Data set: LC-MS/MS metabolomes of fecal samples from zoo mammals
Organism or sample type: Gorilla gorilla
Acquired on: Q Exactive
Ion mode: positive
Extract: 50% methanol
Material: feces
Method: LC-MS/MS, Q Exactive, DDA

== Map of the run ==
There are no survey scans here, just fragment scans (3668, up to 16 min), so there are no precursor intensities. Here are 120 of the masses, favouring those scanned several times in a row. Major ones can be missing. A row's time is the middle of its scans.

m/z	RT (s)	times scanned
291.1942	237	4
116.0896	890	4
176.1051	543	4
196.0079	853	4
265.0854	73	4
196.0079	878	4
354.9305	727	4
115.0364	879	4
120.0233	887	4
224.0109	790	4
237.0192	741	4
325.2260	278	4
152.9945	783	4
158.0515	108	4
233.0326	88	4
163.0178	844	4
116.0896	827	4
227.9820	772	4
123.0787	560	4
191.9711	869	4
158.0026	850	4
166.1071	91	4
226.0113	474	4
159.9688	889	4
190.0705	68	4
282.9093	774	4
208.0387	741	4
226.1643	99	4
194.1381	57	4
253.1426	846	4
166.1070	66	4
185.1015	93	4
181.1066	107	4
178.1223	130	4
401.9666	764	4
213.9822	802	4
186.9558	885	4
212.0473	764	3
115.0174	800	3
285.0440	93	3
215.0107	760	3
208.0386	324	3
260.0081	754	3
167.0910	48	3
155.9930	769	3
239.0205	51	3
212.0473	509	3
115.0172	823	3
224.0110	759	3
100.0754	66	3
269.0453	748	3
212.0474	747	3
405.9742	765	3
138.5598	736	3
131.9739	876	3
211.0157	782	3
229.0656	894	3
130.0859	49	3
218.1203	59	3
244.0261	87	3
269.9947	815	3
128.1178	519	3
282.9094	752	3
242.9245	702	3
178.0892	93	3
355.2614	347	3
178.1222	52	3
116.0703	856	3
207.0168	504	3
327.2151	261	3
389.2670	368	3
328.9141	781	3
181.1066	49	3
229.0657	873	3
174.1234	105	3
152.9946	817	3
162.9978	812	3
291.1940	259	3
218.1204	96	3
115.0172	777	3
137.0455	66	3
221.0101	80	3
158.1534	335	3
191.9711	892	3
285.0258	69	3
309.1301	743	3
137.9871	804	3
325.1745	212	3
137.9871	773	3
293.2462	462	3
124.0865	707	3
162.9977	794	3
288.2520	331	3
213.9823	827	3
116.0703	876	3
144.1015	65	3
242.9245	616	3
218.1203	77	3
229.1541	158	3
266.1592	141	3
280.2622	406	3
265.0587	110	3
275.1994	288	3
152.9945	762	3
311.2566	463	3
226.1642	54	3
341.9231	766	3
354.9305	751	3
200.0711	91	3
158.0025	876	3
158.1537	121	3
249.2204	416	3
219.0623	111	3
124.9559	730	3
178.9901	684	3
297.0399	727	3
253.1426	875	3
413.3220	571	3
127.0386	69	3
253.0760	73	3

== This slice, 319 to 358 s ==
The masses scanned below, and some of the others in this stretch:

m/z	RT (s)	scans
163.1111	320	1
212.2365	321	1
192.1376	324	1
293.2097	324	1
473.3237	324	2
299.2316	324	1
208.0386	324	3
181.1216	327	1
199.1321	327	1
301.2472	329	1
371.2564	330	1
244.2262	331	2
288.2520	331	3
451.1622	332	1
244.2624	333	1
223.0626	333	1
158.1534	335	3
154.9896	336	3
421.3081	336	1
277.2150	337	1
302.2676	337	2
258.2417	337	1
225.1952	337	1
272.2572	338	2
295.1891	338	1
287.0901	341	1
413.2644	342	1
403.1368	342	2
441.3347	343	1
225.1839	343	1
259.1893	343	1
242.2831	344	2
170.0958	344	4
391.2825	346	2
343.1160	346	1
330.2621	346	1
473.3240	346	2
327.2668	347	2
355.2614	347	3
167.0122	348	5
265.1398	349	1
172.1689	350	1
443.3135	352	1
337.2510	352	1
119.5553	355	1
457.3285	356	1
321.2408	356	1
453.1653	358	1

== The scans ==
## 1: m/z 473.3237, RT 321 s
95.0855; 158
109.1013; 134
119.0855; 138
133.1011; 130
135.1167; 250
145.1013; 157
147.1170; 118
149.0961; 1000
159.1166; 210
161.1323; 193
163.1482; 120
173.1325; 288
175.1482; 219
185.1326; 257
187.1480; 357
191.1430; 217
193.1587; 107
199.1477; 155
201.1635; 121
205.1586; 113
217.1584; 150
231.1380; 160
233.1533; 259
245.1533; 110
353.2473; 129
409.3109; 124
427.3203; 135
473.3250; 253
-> Level 3: related to the [M+H]+ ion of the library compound, C=C(C)C1CCC2(C(=O)O)CCC3(C)C(CCC4C5(C)CCC(=O)C(C)(C)C5C(O)CC43C)C12, with +O -CH2 (+1.9793 Da). (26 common, 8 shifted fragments) Likely C29H44O5, observed as [M+H]+. Treat the relationship as a lead only.
Peak assignments: 95.0855 C7H11+ | 109.1013 C8H13+ | 119.0855 C9H11+ | 133.1011 C10H13+ | 135.1167 C10H15+ | 145.1013 C11H13+ | 147.1170 C11H15+ | 149.0961 C10H13O+ | 159.1166 C12H15+ | 161.1323 C12H17+ | 163.1482 C12H19+ | 173.1325 C13H17+ | 175.1482 C13H19+ | 185.1326 C14H17+ | 187.1480 C14H19+ | 191.1430 C13H19O+ | 193.1587 C13H21O+ | 199.1477 C15H19+ | 201.1635 C15H21+ | 205.1586 C14H21O+ | 217.1584 C15H21O+ | 233.1533 C15H21O2+ | 409.3109 C28H41O2+ loss of CH2O2 + H2O | 473.3250 precursor

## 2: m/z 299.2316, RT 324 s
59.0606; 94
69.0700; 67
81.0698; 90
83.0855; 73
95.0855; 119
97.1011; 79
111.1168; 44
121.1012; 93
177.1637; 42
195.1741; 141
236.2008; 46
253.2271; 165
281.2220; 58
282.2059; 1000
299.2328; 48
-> The ion is C16H31N2O3+.
Peak assignments: 59.0606 C2H7N2+ | 69.0700 C5H9+ | 81.0698 C6H9+ | 83.0855 C6H11+ | 95.0855 C7H11+ | 97.1011 C7H13+ | 111.1168 C8H15+ loss of C8H16N2O3 | 121.1012 C9H13+ loss of C7H18N2O3 | 177.1637 C13H21+ loss of C3H10N2O3 | 195.1741 C13H23O+ loss of C3H8N2O2 | 236.2008 C15H26NO+ loss of CH5NO2 | 253.2271 C15H29N2O+ loss of CH2O2 | 281.2220 C16H29N2O2+ loss of H2O | 282.2059 C16H28NO3+ loss of NH3 | 299.2328 precursor

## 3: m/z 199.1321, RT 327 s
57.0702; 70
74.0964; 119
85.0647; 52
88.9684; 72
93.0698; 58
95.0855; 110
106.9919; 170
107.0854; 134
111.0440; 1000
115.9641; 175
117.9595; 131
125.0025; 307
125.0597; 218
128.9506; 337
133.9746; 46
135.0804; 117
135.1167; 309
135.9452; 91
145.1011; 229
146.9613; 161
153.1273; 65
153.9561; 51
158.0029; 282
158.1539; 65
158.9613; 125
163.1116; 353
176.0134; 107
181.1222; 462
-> Likely formula C11H18O3 ([M+H]+, ion C11H19O3+).
Peak assignments: 57.0702 C4H9+ loss of C7H10O3 | 85.0647 C5H9O+ loss of C6H10O2 | 93.0698 C7H9+ loss of C4H10O3 | 95.0855 C7H11+ loss of C4H8O3 | 107.0854 C8H11+ loss of C3H8O3 | 111.0440 C6H7O2+ loss of C5H12O | 125.0597 C7H9O2+ loss of C4H10O | 135.0804 C9H11O+ | 135.1167 C10H15+ loss of CH2O2 + H2O | 145.1011 C11H13+ loss of 3 H2O | 153.1273 C10H17O+ loss of CH2O2 | 163.1116 C11H15O+ loss of 2 H2O | 181.1222 C11H17O2+ loss of H2O

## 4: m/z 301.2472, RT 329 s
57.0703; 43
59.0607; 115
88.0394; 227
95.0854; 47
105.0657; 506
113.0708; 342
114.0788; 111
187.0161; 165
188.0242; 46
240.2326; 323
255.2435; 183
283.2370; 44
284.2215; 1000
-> Likely formula C16H32N2O3 ([M+H]+, ion C16H33N2O3+).
Peak assignments: 57.0703 C4H9+ | 59.0607 C2H7N2+ | 88.0394 C3H6NO2+ | 95.0854 C7H11+ | 105.0657 C3H9N2O2+ loss of C13H24O | 113.0708 C5H9N2O+ loss of C11H24O2 | 240.2326 C15H30NO+ loss of CH3NO2 | 255.2435 C15H31N2O+ loss of CH2O2 | 283.2370 C16H31N2O2+ loss of H2O | 284.2215 C16H30NO3+ loss of NH3

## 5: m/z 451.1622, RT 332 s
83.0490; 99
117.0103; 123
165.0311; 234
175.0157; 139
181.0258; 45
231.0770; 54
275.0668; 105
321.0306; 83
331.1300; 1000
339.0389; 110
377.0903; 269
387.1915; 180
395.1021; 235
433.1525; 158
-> Mass differences fit H2O to 433.1525, C4H8 to 395.1021. By mass alone: 83.0490 C5H7O+.

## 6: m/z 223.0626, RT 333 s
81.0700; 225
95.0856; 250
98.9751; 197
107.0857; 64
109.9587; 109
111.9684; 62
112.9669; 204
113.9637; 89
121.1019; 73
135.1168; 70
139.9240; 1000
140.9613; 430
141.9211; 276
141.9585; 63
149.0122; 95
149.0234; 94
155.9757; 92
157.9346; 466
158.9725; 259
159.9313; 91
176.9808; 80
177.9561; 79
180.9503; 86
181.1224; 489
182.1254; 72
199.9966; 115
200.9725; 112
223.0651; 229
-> Likely inorganic or metal-containing ion. A better scan would help confirm this.

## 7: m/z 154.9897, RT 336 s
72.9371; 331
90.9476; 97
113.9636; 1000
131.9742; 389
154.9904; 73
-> Likely inorganic or metal-containing ion.

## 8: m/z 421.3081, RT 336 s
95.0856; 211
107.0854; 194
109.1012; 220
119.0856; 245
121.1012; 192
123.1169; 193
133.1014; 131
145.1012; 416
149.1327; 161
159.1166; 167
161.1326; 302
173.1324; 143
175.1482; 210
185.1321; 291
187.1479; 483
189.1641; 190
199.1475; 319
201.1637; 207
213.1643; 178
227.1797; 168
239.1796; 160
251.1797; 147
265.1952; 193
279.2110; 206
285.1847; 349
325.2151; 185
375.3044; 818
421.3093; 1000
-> The ion is C29H41O2+.
Peak assignments: 95.0856 C7H11+ | 107.0854 C8H11+ | 109.1012 C8H13+ | 119.0856 C9H11+ | 121.1012 C9H13+ | 123.1169 C9H15+ | 133.1014 C10H13+ | 145.1012 C11H13+ | 149.1327 C11H17+ | 159.1166 C12H15+ | 161.1326 C12H17+ | 173.1324 C13H17+ | 175.1482 C13H19+ | 185.1321 C14H17+ | 187.1479 C14H19+ | 189.1641 C14H21+ | 199.1475 C15H19+ | 201.1637 C15H21+ | 213.1643 C16H21+ | 227.1797 C17H23+ loss of C12H18O2 | 239.1796 C18H23+ loss of C11H18O2 | 251.1797 C19H23+ loss of C10H18O2 | 265.1952 C20H25+ loss of C9H16O2 | 279.2110 C21H27+ loss of C8H14O2 | 285.1847 C19H25O2+ loss of C10H16 | 325.2151 C22H29O2+ loss of C7H12 | 375.3044 C28H39+ loss of CH2O2 | 421.3093 precursor

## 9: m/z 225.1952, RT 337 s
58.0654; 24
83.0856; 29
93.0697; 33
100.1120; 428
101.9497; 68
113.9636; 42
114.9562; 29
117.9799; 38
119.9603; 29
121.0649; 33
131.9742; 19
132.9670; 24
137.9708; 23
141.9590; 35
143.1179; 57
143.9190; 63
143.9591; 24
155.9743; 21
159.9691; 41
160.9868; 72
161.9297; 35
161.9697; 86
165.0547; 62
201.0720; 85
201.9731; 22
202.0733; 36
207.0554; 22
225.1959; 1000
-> [M+H]+ of C13H24N2O; best candidate, uncertain: Dicyclohexylurea, O=C(NC1CCCCC1)NC1CCCCC1.
Peak assignments: 58.0654 C3H8N+ loss of C10H17NO | 83.0856 C6H11+ loss of C7H14N2O | 93.0697 C7H9+ loss of C6H16N2O | 100.1120 C6H14N+ loss of C7H11NO | 121.0649 C8H9O+ | 143.1179 C7H15N2O+ loss of C6H10 | 225.1959 precursor
Chance of each structure for C13H24N2O [M+H]+: 0.56 Dicyclohexylurea, O=C(NC1CCCCC1)NC1CCCCC1 | 0.44 other

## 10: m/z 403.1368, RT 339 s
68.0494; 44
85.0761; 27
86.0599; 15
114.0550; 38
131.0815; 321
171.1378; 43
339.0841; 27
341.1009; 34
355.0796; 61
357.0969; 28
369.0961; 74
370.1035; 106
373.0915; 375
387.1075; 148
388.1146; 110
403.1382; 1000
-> Likely formula C21H22O8 ([M+H]+, ion C21H23O8+).
Peak assignments: 341.1009 C19H17O6+ loss of C2H6O2 | 357.0969 C19H17O7+ loss of C2H6O | 369.0961 C20H17O7+ | 370.1035 C20H18O7+• | 373.0915 C19H17O8+ loss of C2H6 | 387.1075 C20H19O8+ loss of CH4 | 388.1146 C20H20O8+• | 403.1382 precursor
Chance of each structure for C21H22O8 [M+H]+: 0.08 Hexamethylquercetagetin, COc1ccc(-c2oc3cc(OC)c(OC)c(OC)c3c(=O)c2OC)cc1OC | 0.07 Nobiletin, COc1ccc(-c2cc(=O)c3c(OC)c(OC)c(OC)c(OC)c3o2)cc1OC | 0.05 COc1ccc(OC)c(-c2cc(=O)c3c(OC)c(OC)c(OC)c(OC)c3o2)c1 | 0.80 other

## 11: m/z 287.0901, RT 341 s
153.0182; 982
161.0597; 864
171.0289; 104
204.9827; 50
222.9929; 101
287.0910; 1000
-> [M+H]+ of isosakuranetin (C16H14O5); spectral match. COc1ccc(C2CC(=O)c3c(O)cc(O)cc3O2)cc1.
Peak assignments: 153.0182 C7H5O4+ loss of C9H10O | 161.0597 C10H9O2+ loss of C6H6O3 | 171.0289 C7H7O5+ loss of C9H8 | 287.0910 precursor

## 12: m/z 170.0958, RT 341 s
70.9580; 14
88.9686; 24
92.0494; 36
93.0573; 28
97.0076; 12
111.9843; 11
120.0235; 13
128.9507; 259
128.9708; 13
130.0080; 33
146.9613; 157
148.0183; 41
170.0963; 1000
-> Ion formula probably C12H12N+.

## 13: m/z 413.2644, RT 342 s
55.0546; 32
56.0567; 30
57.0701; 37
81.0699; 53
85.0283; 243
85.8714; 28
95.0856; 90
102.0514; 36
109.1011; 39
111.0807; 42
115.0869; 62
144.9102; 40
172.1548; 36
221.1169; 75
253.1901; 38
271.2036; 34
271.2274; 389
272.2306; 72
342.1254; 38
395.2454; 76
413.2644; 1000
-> Likely formula C24H38O4 ([M+Na]+, ion C24H38NaO4+). A better scan would help confirm this.
Peak assignments: 55.0546 C4H7+ | 57.0701 C4H9+ | 81.0699 C6H9+ | 85.0283 C4H5O2+ | 95.0856 C7H11+ | 109.1011 C8H13+ | 111.0807 C7H11O+ | 221.1169 C13H17O3+ loss of C11H21NaO | 271.2036 C17H28NaO+ loss of C7H10O3 | 271.2274 C16H31O3+ loss of C8H7NaO | 413.2644 precursor
Chance of each structure for C24H38O4 [M+Na]+: 0.34 Apocholic acid, CC(CCC(=O)O)C1CCC2=C3CCC4CC(O)CCC4(C)C3CC(O)C21C | 0.66 other

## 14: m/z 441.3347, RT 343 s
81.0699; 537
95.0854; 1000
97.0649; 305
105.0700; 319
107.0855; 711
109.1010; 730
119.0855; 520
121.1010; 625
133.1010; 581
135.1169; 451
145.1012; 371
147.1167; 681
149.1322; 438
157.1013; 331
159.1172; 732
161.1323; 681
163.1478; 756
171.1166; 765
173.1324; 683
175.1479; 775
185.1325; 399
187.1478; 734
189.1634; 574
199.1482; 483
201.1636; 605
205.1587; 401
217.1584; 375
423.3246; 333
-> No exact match. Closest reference: 24-oxocholesterol (LMST01010133), CC(C)C(=O)CCC(C)C1CCC2C3CC=C4CC(O)CCC4(C)C3CCC12C ([M+H-H2O]+ 383.3308), shifted by +58.0055 (+C2H2O2). (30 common, 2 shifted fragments) That gives C29H45O3+. The link is tentative.
Peak assignments: 81.0699 C6H9+ | 95.0854 C7H11+ | 105.0700 C8H9+ | 107.0855 C8H11+ | 109.1010 C8H13+ | 119.0855 C9H11+ | 121.1010 C9H13+ | 133.1010 C10H13+ | 135.1169 C10H15+ | 145.1012 C11H13+ | 147.1167 C11H15+ | 149.1322 C11H17+ | 157.1013 C12H13+ | 159.1172 C12H15+ | 161.1323 C12H17+ | 163.1478 C12H19+ | 171.1166 C13H15+ | 173.1324 C13H17+ | 175.1479 C13H19+ | 185.1325 C14H17+ | 187.1478 C14H19+ | 189.1634 C14H21+ | 199.1482 C15H19+ | 201.1636 C15H21+ | 423.3246 C29H43O2+ loss of H2O

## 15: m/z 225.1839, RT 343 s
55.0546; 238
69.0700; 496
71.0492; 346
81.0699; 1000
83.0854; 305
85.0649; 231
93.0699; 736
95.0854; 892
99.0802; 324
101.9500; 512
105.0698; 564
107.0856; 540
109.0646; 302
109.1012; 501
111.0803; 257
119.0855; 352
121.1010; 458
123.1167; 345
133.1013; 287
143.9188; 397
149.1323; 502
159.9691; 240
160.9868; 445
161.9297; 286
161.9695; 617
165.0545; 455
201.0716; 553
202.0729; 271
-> The ion is C14H25O2+.
Peak assignments: 55.0546 C4H7+ loss of C10H18O2 | 69.0700 C5H9+ loss of C9H16O2 | 71.0492 C4H7O+ loss of C10H18O | 81.0699 C6H9+ loss of C8H16O2 | 83.0854 C6H11+ loss of C8H14O2 | 85.0649 C5H9O+ loss of C9H16O | 93.0699 C7H9+ loss of C7H16O2 | 95.0854 C7H11+ loss of C7H14O2 | 99.0802 C6H11O+ loss of C8H14O | 105.0698 C8H9+ | 107.0856 C8H11+ loss of C6H14O2 | 109.0646 C7H9O+ loss of C7H16O | 109.1012 C8H13+ loss of C6H12O2 | 111.0803 C7H11O+ loss of C7H14O | 119.0855 C9H11+ | 121.1010 C9H13+ loss of C5H12O2 | 123.1167 C9H15+ loss of C5H10O2 | 149.1323 C11H17+ loss of C3H8O2

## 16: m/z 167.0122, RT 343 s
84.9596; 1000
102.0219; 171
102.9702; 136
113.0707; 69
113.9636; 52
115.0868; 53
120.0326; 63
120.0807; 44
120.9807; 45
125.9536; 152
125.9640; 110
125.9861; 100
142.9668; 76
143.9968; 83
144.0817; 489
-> Likely calcium adduct ion: CaC5H7N2O2+.

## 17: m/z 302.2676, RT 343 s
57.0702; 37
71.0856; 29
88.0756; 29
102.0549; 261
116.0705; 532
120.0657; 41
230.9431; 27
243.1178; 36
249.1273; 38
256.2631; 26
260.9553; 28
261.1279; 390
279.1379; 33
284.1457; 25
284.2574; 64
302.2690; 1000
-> Likely CCCCCCCCCCCCCNC(C(=O)O)C(C)O or a close isomer (C17H35NO3, [M+H]+).
Peak assignments: 57.0702 C4H9+ | 71.0856 C5H11+ | 88.0756 C4H10NO+ | 102.0549 C4H8NO2+ | 116.0705 C5H10NO2+ loss of C12H26O | 120.0657 C4H10NO3+ loss of C13H26 | 256.2631 C16H34NO+ loss of CH2O2 | 284.2574 C17H34NO2+ loss of H2O | 302.2690 precursor

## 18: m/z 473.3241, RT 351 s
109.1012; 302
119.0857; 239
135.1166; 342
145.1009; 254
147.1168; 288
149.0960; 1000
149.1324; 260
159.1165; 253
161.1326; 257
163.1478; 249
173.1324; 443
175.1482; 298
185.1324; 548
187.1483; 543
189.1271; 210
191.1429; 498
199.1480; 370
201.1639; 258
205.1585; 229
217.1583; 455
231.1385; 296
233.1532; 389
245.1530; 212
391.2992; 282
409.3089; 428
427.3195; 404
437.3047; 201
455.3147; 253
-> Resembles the [M+H]+ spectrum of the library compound (C=C(C)C1CCC2(C(=O)O)CCC3(C)C(CCC4C5(C)CCC(=O)C(C)(C)C5C(O)CC43C)C12, m/z 471.3469); the precursor differs by +O -CH2. (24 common, 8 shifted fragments) That gives C29H44O5 ([M+H]+). The link is tentative.
Peak assignments: 109.1012 C8H13+ | 119.0857 C9H11+ | 135.1166 C10H15+ | 145.1009 C11H13+ | 147.1168 C11H15+ | 149.0960 C10H13O+ | 149.1324 C11H17+ | 159.1165 C12H15+ | 161.1326 C12H17+ | 163.1478 C12H19+ | 173.1324 C13H17+ | 175.1482 C13H19+ | 185.1324 C14H17+ | 187.1483 C14H19+ | 189.1271 C13H17O+ | 191.1429 C13H19O+ | 199.1480 C15H19+ | 201.1639 C15H21+ | 205.1585 C14H21O+ | 217.1583 C15H21O+ | 233.1532 C15H21O2+ | 391.2992 C28H39O+ | 409.3089 C28H41O2+ loss of CH2O2 + H2O | 437.3047 C29H41O3+ loss of 2 H2O | 455.3147 C29H43O4+ loss of H2O

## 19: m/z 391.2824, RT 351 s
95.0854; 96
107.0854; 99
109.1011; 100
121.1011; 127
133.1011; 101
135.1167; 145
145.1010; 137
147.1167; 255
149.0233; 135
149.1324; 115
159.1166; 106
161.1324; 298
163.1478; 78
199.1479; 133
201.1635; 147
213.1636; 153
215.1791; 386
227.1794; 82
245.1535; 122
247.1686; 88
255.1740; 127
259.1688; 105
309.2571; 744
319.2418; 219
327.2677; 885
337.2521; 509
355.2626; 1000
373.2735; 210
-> Elutes with scan 13, and together they fit one molecule, C24H38O4, as [M+Na]+ there and [M+H]+ here. 12-Ketolithocholic acid, C24H38O4, [M+H]+, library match (level 2). SMILES CC(CCC(=O)O)C1CCC2C3CCC4CC(O)CCC4(C)C3CC(=O)C12C.
Peak assignments: 95.0854 C7H11+ | 107.0854 C8H11+ | 109.1011 C8H13+ | 121.1011 C9H13+ | 133.1011 C10H13+ | 135.1167 C10H15+ | 145.1010 C11H13+ | 147.1167 C11H15+ | 149.1324 C11H17+ | 159.1166 C12H15+ | 161.1324 C12H17+ | 163.1478 C12H19+ | 199.1479 C15H19+ loss of C9H20O4 | 201.1635 C15H21+ loss of C9H18O4 | 213.1636 C16H21+ loss of C8H18O4 | 215.1791 C16H23+ loss of C8H16O4 | 227.1794 C17H23+ loss of C7H16O4 | 245.1535 C16H21O2+ loss of C8H18O2 | 247.1686 C16H23O2+ loss of C8H16O2 | 259.1688 C17H23O2+ loss of C7H16O2 | 309.2571 C23H33+ | 319.2418 C24H31+ | 327.2677 C23H35O+ loss of CH2O2 + H2O | 337.2521 C24H33O+ loss of 3 H2O | 355.2626 C24H35O2+ loss of 2 H2O | 373.2735 C24H37O3+ loss of H2O

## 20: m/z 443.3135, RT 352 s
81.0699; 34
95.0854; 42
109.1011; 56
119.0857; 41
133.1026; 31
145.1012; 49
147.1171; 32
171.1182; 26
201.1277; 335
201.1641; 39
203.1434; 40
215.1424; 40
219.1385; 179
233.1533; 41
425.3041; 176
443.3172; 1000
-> The ion is C28H43O4+.
Peak assignments: 81.0699 C6H9+ | 95.0854 C7H11+ | 109.1011 C8H13+ | 119.0857 C9H11+ | 145.1012 C11H13+ | 147.1171 C11H15+ | 201.1277 C14H17O+ | 201.1641 C15H21+ | 203.1434 C14H19O+ | 215.1424 C15H19O+ | 219.1385 C14H19O2+ | 233.1533 C15H21O2+ | 425.3041 C28H41O3+ loss of H2O | 443.3172 precursor

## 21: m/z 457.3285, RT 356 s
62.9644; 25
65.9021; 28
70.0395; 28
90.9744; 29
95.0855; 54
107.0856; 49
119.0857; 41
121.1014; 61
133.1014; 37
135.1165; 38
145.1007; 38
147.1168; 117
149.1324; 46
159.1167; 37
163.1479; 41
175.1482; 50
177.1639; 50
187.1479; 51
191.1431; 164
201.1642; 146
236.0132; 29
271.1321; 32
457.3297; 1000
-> Ion formula probably C29H45O4+. A better scan would help confirm this.
Peak assignments: 95.0855 C7H11+ | 107.0856 C8H11+ | 119.0857 C9H11+ | 121.1014 C9H13+ | 133.1014 C10H13+ | 135.1165 C10H15+ | 145.1007 C11H13+ | 147.1168 C11H15+ | 149.1324 C11H17+ | 159.1167 C12H15+ | 163.1479 C12H19+ | 175.1482 C13H19+ | 177.1639 C13H21+ | 187.1479 C14H19+ | 191.1431 C13H19O+ | 201.1642 C15H21+ | 271.1321 C17H19O3+ loss of C12H26O | 457.3297 precursor

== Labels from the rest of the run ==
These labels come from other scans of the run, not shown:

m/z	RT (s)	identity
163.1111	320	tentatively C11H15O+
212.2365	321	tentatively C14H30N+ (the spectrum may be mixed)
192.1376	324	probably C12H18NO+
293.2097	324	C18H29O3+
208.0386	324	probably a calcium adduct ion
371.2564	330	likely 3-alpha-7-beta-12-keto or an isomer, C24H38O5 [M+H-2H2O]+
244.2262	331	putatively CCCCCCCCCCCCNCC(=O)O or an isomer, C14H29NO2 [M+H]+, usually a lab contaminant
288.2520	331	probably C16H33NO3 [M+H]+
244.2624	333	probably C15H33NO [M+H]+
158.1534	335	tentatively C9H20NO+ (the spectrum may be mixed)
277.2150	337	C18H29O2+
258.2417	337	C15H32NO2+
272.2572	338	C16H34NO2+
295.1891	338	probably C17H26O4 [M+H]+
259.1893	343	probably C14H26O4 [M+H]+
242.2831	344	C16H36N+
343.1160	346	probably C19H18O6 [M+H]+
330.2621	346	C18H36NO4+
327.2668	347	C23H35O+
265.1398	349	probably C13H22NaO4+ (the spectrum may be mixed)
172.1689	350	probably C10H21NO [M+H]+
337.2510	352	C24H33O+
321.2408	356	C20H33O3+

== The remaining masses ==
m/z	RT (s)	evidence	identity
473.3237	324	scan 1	probably C29H44O5 [M+H]+
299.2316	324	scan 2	C16H31N2O3+
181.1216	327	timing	probably [M+H-H2O]+ of the molecule that gives 199.1321 (C11H18O3)
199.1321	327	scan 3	probably C11H18O3 [M+H]+
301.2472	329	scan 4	probably C16H32N2O3 [M+H]+
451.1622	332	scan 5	unassigned
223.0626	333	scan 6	probably an inorganic or metal-containing ion
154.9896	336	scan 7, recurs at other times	probably an inorganic or metal-containing ion (perhaps background, or a peak's tail)
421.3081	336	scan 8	C29H41O2+
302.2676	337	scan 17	likely CCCCCCCCCCCCCNC(C(=O)O)C(C)O or an isomer, C17H35NO3 [M+H]+
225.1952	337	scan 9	tentatively Dicyclohexylurea, C13H24N2O [M+H]+, usually a lab contaminant
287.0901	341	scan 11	putatively isosakuranetin, C16H14O5 [M+H]+
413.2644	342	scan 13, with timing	probably [M+Na]+ of the molecule that gives 391.2825 (putatively 12-Ketolithocholic acid)
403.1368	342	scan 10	probably C21H22O8 [M+H]+
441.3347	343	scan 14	C29H45O3+
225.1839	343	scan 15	C14H25O2+
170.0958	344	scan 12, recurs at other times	tentatively C12H12N+ (perhaps background, or a peak's tail)
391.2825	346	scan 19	putatively 12-Ketolithocholic acid, C24H38O4 [M+H]+
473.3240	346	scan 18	probably C29H44O5 [M+H]+
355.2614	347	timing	probably [M+H-2H2O]+ of the molecule that gives 391.2825 (putatively 12-Ketolithocholic acid)
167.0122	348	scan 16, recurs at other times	probably a calcium adduct ion (perhaps background, or a peak's tail)
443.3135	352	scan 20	C28H43O4+
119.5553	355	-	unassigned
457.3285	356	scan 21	tentatively C29H45O4+
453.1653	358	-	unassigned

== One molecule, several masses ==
- At 327 s, 2 masses probably come from one molecule, C11H18O3: 199.1321 [M+H]+ and 181.1216 [M+H-H2O]+.
- At 346 s, 3 masses probably come from one molecule, putatively 12-Ketolithocholic acid (C24H38O4): 391.2825 [M+H]+, 413.2644 [M+Na]+ and 355.2614 [M+H-2H2O]+.